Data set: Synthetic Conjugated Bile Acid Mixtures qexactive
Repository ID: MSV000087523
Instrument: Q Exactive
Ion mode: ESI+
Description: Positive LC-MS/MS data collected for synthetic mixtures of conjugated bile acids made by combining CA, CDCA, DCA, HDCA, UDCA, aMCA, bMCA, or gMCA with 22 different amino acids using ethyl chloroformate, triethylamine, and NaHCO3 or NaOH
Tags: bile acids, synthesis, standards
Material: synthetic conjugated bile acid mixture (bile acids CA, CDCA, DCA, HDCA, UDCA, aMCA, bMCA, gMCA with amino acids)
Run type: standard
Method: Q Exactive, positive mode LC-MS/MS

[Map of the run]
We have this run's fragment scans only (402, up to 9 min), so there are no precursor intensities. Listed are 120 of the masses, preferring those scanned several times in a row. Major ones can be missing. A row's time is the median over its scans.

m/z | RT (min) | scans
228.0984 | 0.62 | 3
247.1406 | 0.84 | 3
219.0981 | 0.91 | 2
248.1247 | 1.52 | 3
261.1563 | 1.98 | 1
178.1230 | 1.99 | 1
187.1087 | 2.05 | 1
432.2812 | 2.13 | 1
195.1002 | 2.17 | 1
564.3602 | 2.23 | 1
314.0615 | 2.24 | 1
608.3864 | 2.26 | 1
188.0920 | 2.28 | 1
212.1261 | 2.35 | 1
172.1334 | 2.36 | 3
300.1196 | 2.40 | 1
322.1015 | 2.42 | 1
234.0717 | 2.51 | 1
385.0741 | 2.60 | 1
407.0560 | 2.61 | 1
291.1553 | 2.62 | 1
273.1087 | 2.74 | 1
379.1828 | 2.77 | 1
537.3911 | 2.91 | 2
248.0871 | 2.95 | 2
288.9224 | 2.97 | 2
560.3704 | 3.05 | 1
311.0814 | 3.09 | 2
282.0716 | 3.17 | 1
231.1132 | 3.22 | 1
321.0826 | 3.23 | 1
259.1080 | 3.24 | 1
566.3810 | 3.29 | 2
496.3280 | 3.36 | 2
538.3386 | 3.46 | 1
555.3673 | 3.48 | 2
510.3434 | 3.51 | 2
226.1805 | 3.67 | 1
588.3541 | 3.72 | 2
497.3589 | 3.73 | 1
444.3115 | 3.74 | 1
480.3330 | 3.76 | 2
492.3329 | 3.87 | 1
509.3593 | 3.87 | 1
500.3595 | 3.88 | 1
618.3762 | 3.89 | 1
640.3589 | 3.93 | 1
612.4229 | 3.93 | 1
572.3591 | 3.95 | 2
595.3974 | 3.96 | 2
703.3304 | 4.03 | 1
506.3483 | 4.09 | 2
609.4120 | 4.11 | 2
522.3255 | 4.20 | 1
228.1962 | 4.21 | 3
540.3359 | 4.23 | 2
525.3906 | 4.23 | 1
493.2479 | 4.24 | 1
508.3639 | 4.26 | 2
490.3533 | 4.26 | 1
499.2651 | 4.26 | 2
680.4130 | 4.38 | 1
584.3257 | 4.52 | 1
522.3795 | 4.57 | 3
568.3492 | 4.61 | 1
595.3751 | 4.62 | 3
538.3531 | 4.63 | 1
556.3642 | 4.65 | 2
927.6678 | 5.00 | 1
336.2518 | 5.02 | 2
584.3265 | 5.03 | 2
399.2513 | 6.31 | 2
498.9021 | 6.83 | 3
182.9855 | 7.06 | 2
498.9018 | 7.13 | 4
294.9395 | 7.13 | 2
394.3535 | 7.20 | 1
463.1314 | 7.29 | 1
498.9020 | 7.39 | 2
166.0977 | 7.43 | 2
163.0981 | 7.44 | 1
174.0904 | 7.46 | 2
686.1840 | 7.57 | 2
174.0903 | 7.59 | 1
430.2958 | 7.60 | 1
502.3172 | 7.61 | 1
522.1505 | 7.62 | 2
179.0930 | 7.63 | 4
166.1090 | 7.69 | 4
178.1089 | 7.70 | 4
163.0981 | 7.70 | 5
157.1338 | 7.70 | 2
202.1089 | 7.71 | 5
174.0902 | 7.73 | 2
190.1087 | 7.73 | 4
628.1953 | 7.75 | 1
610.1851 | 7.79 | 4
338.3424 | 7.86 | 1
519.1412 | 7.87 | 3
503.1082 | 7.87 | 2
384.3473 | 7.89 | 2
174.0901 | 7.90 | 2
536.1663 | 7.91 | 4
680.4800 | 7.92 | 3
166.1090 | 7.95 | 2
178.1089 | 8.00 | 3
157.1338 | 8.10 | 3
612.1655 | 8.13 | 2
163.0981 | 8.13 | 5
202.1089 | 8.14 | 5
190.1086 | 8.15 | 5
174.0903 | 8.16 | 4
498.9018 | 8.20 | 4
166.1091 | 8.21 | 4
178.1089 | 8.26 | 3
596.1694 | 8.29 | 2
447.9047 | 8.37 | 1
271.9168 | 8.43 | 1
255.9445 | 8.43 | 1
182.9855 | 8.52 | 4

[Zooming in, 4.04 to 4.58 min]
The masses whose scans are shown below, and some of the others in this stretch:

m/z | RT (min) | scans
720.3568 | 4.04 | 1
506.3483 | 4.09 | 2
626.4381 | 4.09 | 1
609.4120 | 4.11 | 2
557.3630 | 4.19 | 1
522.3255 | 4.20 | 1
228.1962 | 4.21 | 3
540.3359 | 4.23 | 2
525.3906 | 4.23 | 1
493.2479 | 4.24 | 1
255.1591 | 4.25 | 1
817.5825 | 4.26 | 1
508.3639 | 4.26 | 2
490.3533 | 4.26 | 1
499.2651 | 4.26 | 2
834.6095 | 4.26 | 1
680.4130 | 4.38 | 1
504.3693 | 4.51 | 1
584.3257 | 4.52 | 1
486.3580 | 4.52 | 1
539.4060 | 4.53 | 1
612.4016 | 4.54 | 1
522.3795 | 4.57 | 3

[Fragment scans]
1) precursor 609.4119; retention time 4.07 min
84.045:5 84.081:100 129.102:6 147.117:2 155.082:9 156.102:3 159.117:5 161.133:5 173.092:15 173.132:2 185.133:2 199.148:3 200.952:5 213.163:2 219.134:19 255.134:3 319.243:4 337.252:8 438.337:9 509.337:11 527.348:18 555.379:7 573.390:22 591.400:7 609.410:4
Composition C33H57N2O8+; not identified further.
Fragment ions:
  609.410 C33H57N2O8+ (precursor)
  591.400 C33H55N2O7+ loss of H2O
  573.390 C33H53N2O6+ loss of 2 H2O
  555.379 C33H51N2O5+ loss of 3 H2O
  527.348 C31H47N2O5+
  509.337 C31H45N2O4+
  219.134 C9H19N2O4+
  173.092 C7H13N2O3+
  161.133 C12H17+
  159.117 C12H15+
  155.082 C7H11N2O2+
  129.102 C6H13N2O+
  84.081 C5H10N+
  84.045 C4H6NO+

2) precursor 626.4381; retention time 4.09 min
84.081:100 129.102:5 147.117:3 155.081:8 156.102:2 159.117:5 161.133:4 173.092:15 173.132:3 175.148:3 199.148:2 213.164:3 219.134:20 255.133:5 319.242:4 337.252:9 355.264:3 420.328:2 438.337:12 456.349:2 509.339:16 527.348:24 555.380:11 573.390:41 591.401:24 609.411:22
Ion C33H60N3O8+, likely [M+NH4]+ of C33H56N2O8; structure open. Likely class: Steroids and steroid derivatives.
Fragment ions:
  609.411 C33H57N2O8+ loss of NH3
  591.401 C33H55N2O7+ loss of H2O + NH3
  573.390 C33H53N2O6+ loss of 2 H2O + NH3
  555.380 C33H51N2O5+
  527.348 C31H47N2O5+
  509.339 C31H45N2O4+
  337.252 C24H33O+
  319.242 C24H31+
  255.133 C12H19N2O4+
  219.134 C9H19N2O4+
  173.092 C7H13N2O3+
  159.117 C12H15+
  155.081 C7H11N2O2+
  129.102 C6H13N2O+
  84.081 C5H10N+

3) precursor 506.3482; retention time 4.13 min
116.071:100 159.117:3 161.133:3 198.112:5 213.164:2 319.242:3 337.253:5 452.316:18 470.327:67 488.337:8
[M+H]+ of Pro-gMCA (C29H47NO6); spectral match. OC1CCC2(C)C(C1)C(O)C(O)C1C3CCC(C(C)CCC(=O)N4CCCC4C(=O)O)C3(C)CCC12.
Fragment ions:
  488.337 C29H46NO5+ loss of H2O
  470.327 C29H44NO4+ loss of 2 H2O
  452.316 C29H42NO3+ loss of 3 H2O
  213.164 C16H21+
  198.112 C10H16NO3+
  161.133 C12H17+
  159.117 C12H15+
  116.071 C5H10NO2+

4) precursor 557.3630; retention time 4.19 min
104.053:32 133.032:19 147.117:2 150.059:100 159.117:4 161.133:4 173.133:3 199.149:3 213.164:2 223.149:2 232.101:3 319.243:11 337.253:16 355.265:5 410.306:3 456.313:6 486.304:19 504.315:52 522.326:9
Ion C29H53N2O6S+, likely [M+NH4]+ of C29H49NO6S; structure open. Likely class: Steroids and steroid derivatives.
Ranked candidates for C29H49NO6S [M+NH4]+:
  Met-bMCA, CSCCC(NC(=O)CCC(C)C1CCC2C3C(O)C(O)C4CC(O)CCC4(C)C3CCC12C)C(=O)O (in silico) (0.18)
  something else (0.82)
Fragment ions:
  522.326 C29H48NO5S+ loss of H2O + NH3
  504.315 C29H46NO4S+ loss of 2 H2O + NH3
  486.304 C29H44NO3S+
  456.313 C25H46NO4S+ loss of C4H7NO2
  337.253 C16H37N2O3S+
  319.243 C16H35N2O2S+
  159.117 C12H15+
  150.059 C5H12NO2S+
  133.032 C5H9O2S+
  104.053 C4H10NS+

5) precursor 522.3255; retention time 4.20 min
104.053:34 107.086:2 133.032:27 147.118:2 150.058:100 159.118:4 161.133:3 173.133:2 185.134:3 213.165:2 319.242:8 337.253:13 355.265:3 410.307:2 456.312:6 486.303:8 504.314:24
Appears at about the same time as scan 4, and the two masses fit one molecule, C29H49NO6S, as [M+NH4]+ there and [M+H-H2O]+ here. So this ion is probably C29H48NO5S+.
Ranked candidates for C29H47NO5S [M+H]+:
  7-oxomethioninolithocholic acid, CSCCC(NC(=O)CCC(C)C1CCC2C3C(=O)CC4CC(O)CCC4(C)C3CCC12C)C(=O)O (0.24)
  something else (0.76)
Fragment ions:
  504.314 C29H46NO4S+ loss of H2O
  486.303 C29H44NO3S+ loss of 2 H2O
  456.312 C28H42NO4+
  337.253 C24H33O+
  159.118 C12H15+
  150.058 C5H12NO2S+
  133.032 C5H9O2S+
  104.053 C4H10NS+

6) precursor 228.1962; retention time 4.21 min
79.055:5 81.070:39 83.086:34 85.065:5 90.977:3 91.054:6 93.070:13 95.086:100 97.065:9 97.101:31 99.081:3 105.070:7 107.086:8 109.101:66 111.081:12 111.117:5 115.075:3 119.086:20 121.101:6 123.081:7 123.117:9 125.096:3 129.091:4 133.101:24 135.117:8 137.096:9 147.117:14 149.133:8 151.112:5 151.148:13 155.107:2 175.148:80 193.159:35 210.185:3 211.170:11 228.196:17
Composition C13H26NO2+; not identified further.
Fragment ions:
  228.196 C13H26NO2+ (precursor)
  211.170 C13H23O2+ loss of NH3
  193.159 C13H21O+ loss of H2O + NH3
  175.148 C13H19+ loss of 2 H2O + NH3
  151.148 C11H19+ loss of C2H7NO2
  151.112 C10H15O+
  149.133 C11H17+
  147.117 C11H15+
  135.117 C10H15+
  133.101 C10H13+
  123.117 C9H15+ loss of C4H11NO2
  123.081 C8H11O+
  121.101 C9H13+
  119.086 C9H11+
  111.117 C8H15+ loss of C5H11NO2
  111.081 C7H11O+ loss of C6H15NO
  109.101 C8H13+ loss of C5H13NO2
  107.086 C8H11+
  105.070 C8H9+
  97.101 C7H13+ loss of C6H13NO2
  97.065 C6H9O+ loss of C7H17NO
  95.086 C7H11+ loss of C6H15NO2
  93.070 C7H9+
  91.054 C7H7+
  85.065 C5H9O+ loss of C8H17NO
  83.086 C6H11+ loss of C7H15NO2
  81.070 C6H9+ loss of C7H17NO2
  79.055 C6H7+

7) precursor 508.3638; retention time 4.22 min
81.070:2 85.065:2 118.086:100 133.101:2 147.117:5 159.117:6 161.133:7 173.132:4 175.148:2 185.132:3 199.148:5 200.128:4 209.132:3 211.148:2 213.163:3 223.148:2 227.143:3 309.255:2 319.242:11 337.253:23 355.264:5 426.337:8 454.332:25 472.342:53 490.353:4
Ion C29H50NO6+, likely [M+H]+ of C29H49NO6; structure open. Likely class: Steroids and steroid derivatives.
Fragment ions:
  490.353 C29H48NO5+ loss of H2O
  472.342 C29H46NO4+ loss of 2 H2O
  454.332 C29H44NO3+ loss of 3 H2O
  426.337 C28H44NO2+
  200.128 C10H18NO3+
  199.148 C15H19+
  161.133 C12H17+
  159.117 C12H15+
  147.117 C11H15+
  118.086 C5H12NO2+

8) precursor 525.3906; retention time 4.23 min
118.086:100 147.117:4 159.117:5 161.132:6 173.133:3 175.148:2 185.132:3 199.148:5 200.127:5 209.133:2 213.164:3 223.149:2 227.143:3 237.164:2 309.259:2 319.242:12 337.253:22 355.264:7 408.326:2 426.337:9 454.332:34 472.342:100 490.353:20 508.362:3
Elutes with scan 7, and the two masses fit one molecule, C29H49NO6, as [M+H]+ there and [M+NH4]+ here. The ion is then C29H53N2O6+.
Ranked candidates for C29H49NO6 [M+NH4]+:
  Val-gMCA, CC(C)C(NC(=O)CCC(C)C1CCC2C3C(O)C(O)C4CC(O)CCC4(C)C3CCC12C)C(=O)O (in silico) (0.19)
  something else (0.81)
Fragment ions:
  490.353 C29H48NO5+ loss of H2O + NH3
  472.342 C29H46NO4+ loss of 2 H2O + NH3
  454.332 C29H44NO3+
  426.337 C28H44NO2+
  200.127 C10H18NO3+
  199.148 C15H19+
  161.132 C12H17+
  159.117 C12H15+
  147.117 C11H15+
  118.086 C5H12NO2+

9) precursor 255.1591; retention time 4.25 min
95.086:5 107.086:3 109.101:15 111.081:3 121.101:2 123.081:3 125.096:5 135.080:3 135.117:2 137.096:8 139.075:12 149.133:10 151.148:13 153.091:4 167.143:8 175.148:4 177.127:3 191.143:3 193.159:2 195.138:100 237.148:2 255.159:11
Composition C14H23O4+; not identified further.
Fragment ions:
  255.159 C14H23O4+ (precursor)
  195.138 C12H19O2+ loss of C2H4O2
  167.143 C11H19O+ loss of C3H4O3
  151.148 C11H19+ loss of C3H4O4
  149.133 C11H17+ loss of C3H6O4
  139.075 C8H11O2+ loss of C6H12O2
  137.096 C9H13O+ loss of C5H10O3
  125.096 C8H13O+ loss of C6H10O3
  109.101 C8H13+ loss of C6H10O4
  95.086 C7H11+ loss of C7H12O4

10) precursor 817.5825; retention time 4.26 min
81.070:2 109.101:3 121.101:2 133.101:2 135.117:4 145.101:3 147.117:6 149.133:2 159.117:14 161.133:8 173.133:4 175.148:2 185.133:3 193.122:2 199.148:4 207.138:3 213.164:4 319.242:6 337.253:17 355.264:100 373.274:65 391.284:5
Composition C48H81O10+; not identified further. Likely class: Steroids and steroid derivatives.
Fragment ions:
  391.284 C24H39O4+
  373.274 C24H37O3+
  355.264 C24H35O2+
  337.253 C24H33O+
  319.242 C24H31+
  173.133 C13H17+
  161.133 C12H17+
  159.117 C12H15+
  147.117 C11H15+

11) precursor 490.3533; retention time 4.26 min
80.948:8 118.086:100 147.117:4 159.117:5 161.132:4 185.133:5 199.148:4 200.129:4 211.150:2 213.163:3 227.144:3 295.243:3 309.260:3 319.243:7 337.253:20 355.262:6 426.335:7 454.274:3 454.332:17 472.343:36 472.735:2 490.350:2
Elutes with scan 7, and together they fit one molecule, C29H49NO6, as [M+H]+ there and [M+H-H2O]+ here. That would make the ion C29H48NO5+.
Fragment ions:
  490.350 C29H48NO5+ (precursor)
  472.343 C29H46NO4+ loss of H2O
  454.332 C29H44NO3+ loss of 2 H2O
  355.262 C24H35O2+ loss of C5H13NO3
  200.129 C10H18NO3+
  199.148 C15H19+
  185.133 C14H17+
  159.117 C12H15+
  118.086 C5H12NO2+

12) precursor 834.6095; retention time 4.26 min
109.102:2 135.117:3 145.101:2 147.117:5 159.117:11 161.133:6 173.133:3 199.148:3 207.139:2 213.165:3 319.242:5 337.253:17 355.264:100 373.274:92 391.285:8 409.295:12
Tentative composition C48H84NO10+.
Fragment ions:
  409.295 C24H41O5+
  391.285 C24H39O4+
  373.274 C24H37O3+
  355.264 C24H35O2+
  337.253 C24H33O+
  319.242 C24H31+
  161.133 C12H17+
  159.117 C12H15+
  147.117 C11H15+

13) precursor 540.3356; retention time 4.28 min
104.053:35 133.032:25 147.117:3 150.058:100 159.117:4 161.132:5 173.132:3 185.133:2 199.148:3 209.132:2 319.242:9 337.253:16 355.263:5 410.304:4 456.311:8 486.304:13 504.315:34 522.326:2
Comes out with scan 4, and together they fit one molecule, C29H49NO6S, as [M+NH4]+ there and [M+H]+ here. That would make the ion C29H50NO6S+.
Fragment ions:
  504.315 C29H46NO4S+ loss of 2 H2O
  486.304 C29H44NO3S+ loss of 3 H2O
  456.311 C28H42NO4+
  355.263 C24H35O2+
  161.132 C12H17+
  159.117 C12H15+
  150.058 C5H12NO2S+
  133.032 C5H9O2S+
  104.053 C4H10NS+

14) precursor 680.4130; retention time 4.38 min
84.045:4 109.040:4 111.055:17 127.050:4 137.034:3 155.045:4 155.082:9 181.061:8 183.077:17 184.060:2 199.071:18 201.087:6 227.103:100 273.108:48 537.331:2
Ranked ion formulas (unconfirmed): C35H58N3O10+, score 0.57. Under C35H58N3O10+: fragments: 273.108 C11H17N2O6+, 227.103 C10H15N2O4+, 201.087 C8H13N2O4+, 199.071 C8H11N2O4+, 183.077 C8H11N2O3+, 181.061 C8H9N2O3+, 155.082 C7H11N2O2+, 155.045 C6H7N2O3+, 111.055 C5H7N2O+, 109.040 C5H5N2O+, 84.045 C4H6NO+. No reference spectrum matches.

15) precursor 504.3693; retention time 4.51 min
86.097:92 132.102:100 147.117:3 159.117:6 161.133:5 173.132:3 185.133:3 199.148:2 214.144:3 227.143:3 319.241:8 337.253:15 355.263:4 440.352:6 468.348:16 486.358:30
Ion C30H50NO5+, likely [M+H]+ of C30H49NO5; structure open. Likely class: Steroids and steroid derivatives.
Ranked candidates for C30H49NO5 [M+H]+:
  7-oxoisoleucinolithocholic acid, CCC(C)C(NC(=O)CCC(C)C1CCC2C3C(=O)CC4CC(O)CCC4(C)C3CCC12C)C(=O)O (0.24)
  7-oxoleucinolithocholic acid, CC(C)CC(NC(=O)CCC(C)C1CCC2C3C(=O)CC4CC(O)CCC4(C)C3CCC12C)C(=O)O (0.15)
  something else (0.61)
Fragment ions:
  486.358 C30H48NO4+ loss of H2O
  468.348 C30H46NO3+ loss of 2 H2O
  440.352 C29H46NO2+ loss of CH2O2 + H2O
  355.263 C24H35O2+ loss of C6H15NO3
  161.133 C12H17+
  159.117 C12H15+
  132.102 C6H14NO2+
  86.097 C5H12N+

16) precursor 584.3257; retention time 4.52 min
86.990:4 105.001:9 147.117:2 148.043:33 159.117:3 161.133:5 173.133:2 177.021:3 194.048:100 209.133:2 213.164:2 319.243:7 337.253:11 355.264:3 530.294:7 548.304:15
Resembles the [M+H]+ spectrum of Met-bMCA (CSCCC(NC(=O)CCC(C)C1CCC2C3C(O)C(O)C4CC(O)CCC4(C)C3CCC12C)C(=O)O, m/z 540.3353); the precursor differs by +CO2. Formula C30H49NO8S, [M+H]+. Reads as a carboxyl group added. The link is tentative.
Fragment ions:
  548.304 C30H46NO6S+ loss of 2 H2O
  530.294 C30H44NO5S+ loss of 3 H2O
  355.264 C24H35O2+
  337.253 C24H33O+
  319.243 C24H31+
  213.164 C16H21+
  209.133 C16H17+
  194.048 C6H12NO4S+
  177.021 C6H9O4S+
  173.133 C13H17+
  161.133 C12H17+
  159.117 C12H15+
  148.043 C5H10NO2S+
  147.117 C11H15+

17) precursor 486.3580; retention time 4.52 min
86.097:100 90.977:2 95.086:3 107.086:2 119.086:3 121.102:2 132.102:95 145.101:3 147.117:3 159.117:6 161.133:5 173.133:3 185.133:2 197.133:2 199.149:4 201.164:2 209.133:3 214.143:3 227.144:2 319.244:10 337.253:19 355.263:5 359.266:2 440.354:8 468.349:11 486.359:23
Elutes with scan 15, and the two masses fit one molecule, C30H49NO5, as [M+H]+ there and [M+H-H2O]+ here. The ion is then C30H48NO4+.
Fragment ions:
  486.359 C30H48NO4+ (precursor)
  440.354 C29H46NO2+ loss of CH2O2
  355.263 C24H35O2+ loss of C6H13NO2
  337.253 C24H33O+ loss of C6H15NO3
  161.133 C12H17+
  159.117 C12H15+
  132.102 C6H14NO2+
  86.097 C5H12N+

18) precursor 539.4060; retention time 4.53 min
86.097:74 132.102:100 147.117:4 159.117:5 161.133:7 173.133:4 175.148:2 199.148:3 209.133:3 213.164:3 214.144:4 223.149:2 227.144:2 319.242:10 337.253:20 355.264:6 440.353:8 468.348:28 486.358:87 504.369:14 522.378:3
Likely Leucocholic acid, CC(C)CC(NC(=O)CCC(C)C1CCC2C3C(O)CC4CC(O)CCC4(C)C3CC(O)C12C)C(=O)O or a close isomer (C30H51NO6, [M+NH4]+).
Fragment ions:
  504.369 C30H50NO5+ loss of H2O + NH3
  486.358 C30H48NO4+ loss of 2 H2O + NH3
  468.348 C30H46NO3+
  440.353 C29H46NO2+
  214.144 C11H20NO3+
  161.133 C12H17+
  159.117 C12H15+
  132.102 C6H14NO2+
  86.097 C5H12N+

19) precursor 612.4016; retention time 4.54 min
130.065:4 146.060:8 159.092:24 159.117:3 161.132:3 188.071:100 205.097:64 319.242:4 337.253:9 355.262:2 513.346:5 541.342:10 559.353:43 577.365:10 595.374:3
Ion C35H54N3O6+, likely [M+NH4]+ of C35H50N2O6; structure open. Likely class: Steroids and steroid derivatives.
Ranked candidates for C35H50N2O6 [M+NH4]+:
  Trp-CA, CC(CCC(=O)NC(Cc1c[nH]c2ccccc12)C(=O)O)C1CCC2C3C(O)CC4CC(O)CCC4(C)C3CC(O)C12C (0.22)
  Trp-bMCA, CC(CCC(=O)NC(Cc1c[nH]c2ccccc12)C(=O)O)C1CCC2C3C(O)C(O)C4CC(O)CCC4(C)C3CCC12C (in silico) (0.13)
  something else (0.65)
Fragment ions:
  577.365 C35H49N2O5+ loss of H2O + NH3
  559.353 C35H47N2O4+ loss of 2 H2O + NH3
  541.342 C35H45N2O3+
  337.253 C24H33O+
  205.097 C11H13N2O2+
  188.071 C11H10NO2+
  159.092 C10H11N2+
  146.060 C9H8NO+

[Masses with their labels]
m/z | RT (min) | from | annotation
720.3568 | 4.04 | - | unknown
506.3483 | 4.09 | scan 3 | putatively Pro-gMCA, C29H47NO6 [M+H]+
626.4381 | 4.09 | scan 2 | probably C33H56N2O8 [M+NH4]+
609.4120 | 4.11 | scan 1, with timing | probably [M+H]+ of the molecule that gives 626.4381 (C33H56N2O8)
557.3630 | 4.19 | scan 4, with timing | probably [M+NH4]+ of the molecule that gives 540.3359 (C29H49NO6S)
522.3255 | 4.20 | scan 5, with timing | probably [M+H-H2O]+ of the molecule that gives 540.3359 (C29H49NO6S)
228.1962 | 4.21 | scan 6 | C13H26NO2+
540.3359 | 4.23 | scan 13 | probably C29H49NO6S [M+H]+
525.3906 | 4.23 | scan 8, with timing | probably [M+NH4]+ of the molecule that gives 508.3639 (C29H49NO6)
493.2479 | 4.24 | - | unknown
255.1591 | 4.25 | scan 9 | C14H23O4+
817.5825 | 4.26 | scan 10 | C48H81O10+
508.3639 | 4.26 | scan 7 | probably C29H49NO6 [M+H]+
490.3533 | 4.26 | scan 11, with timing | probably [M+H-H2O]+ of the molecule that gives 508.3639 (C29H49NO6)
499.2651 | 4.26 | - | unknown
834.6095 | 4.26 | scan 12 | tentatively C48H84NO10+
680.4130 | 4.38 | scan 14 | unknown
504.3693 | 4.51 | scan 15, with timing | probably [M+H-H2O]+ of the molecule that gives 539.4060 (likely Leucocholic acid or an isomer)
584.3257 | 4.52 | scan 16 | probably C30H49NO8S [M+H]+
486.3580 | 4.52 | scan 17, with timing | probably [M+H-2H2O]+ of the molecule that gives 539.4060 (likely Leucocholic acid or an isomer)
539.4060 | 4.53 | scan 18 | likely Leucocholic acid or an isomer, C30H51NO6 [M+NH4]+
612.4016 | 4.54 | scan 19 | probably C35H50N2O6 [M+NH4]+
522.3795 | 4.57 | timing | probably [M+H]+ of the molecule that gives 539.4060 (likely Leucocholic acid or an isomer)

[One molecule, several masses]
- At 4.09 min, 2 masses probably come from one molecule, C33H56N2O8: 626.4381 [M+NH4]+ and 609.4120 [M+H]+.
- At 4.23 min, 3 masses probably come from one molecule, C29H49NO6S: 540.3359 [M+H]+, 557.3630 [M+NH4]+ and 522.3255 [M+H-H2O]+.
- At 4.26 min, 3 masses probably come from one molecule, C29H49NO6: 508.3639 [M+H]+, 525.3906 [M+NH4]+ and 490.3533 [M+H-H2O]+.
- At 4.53 min, 4 masses probably come from one molecule, likely Leucocholic acid or an isomer (C30H51NO6): 539.4060 [M+NH4]+, 522.3795 [M+H]+, 504.3693 [M+H-H2O]+ and 486.3580 [M+H-2H2O]+.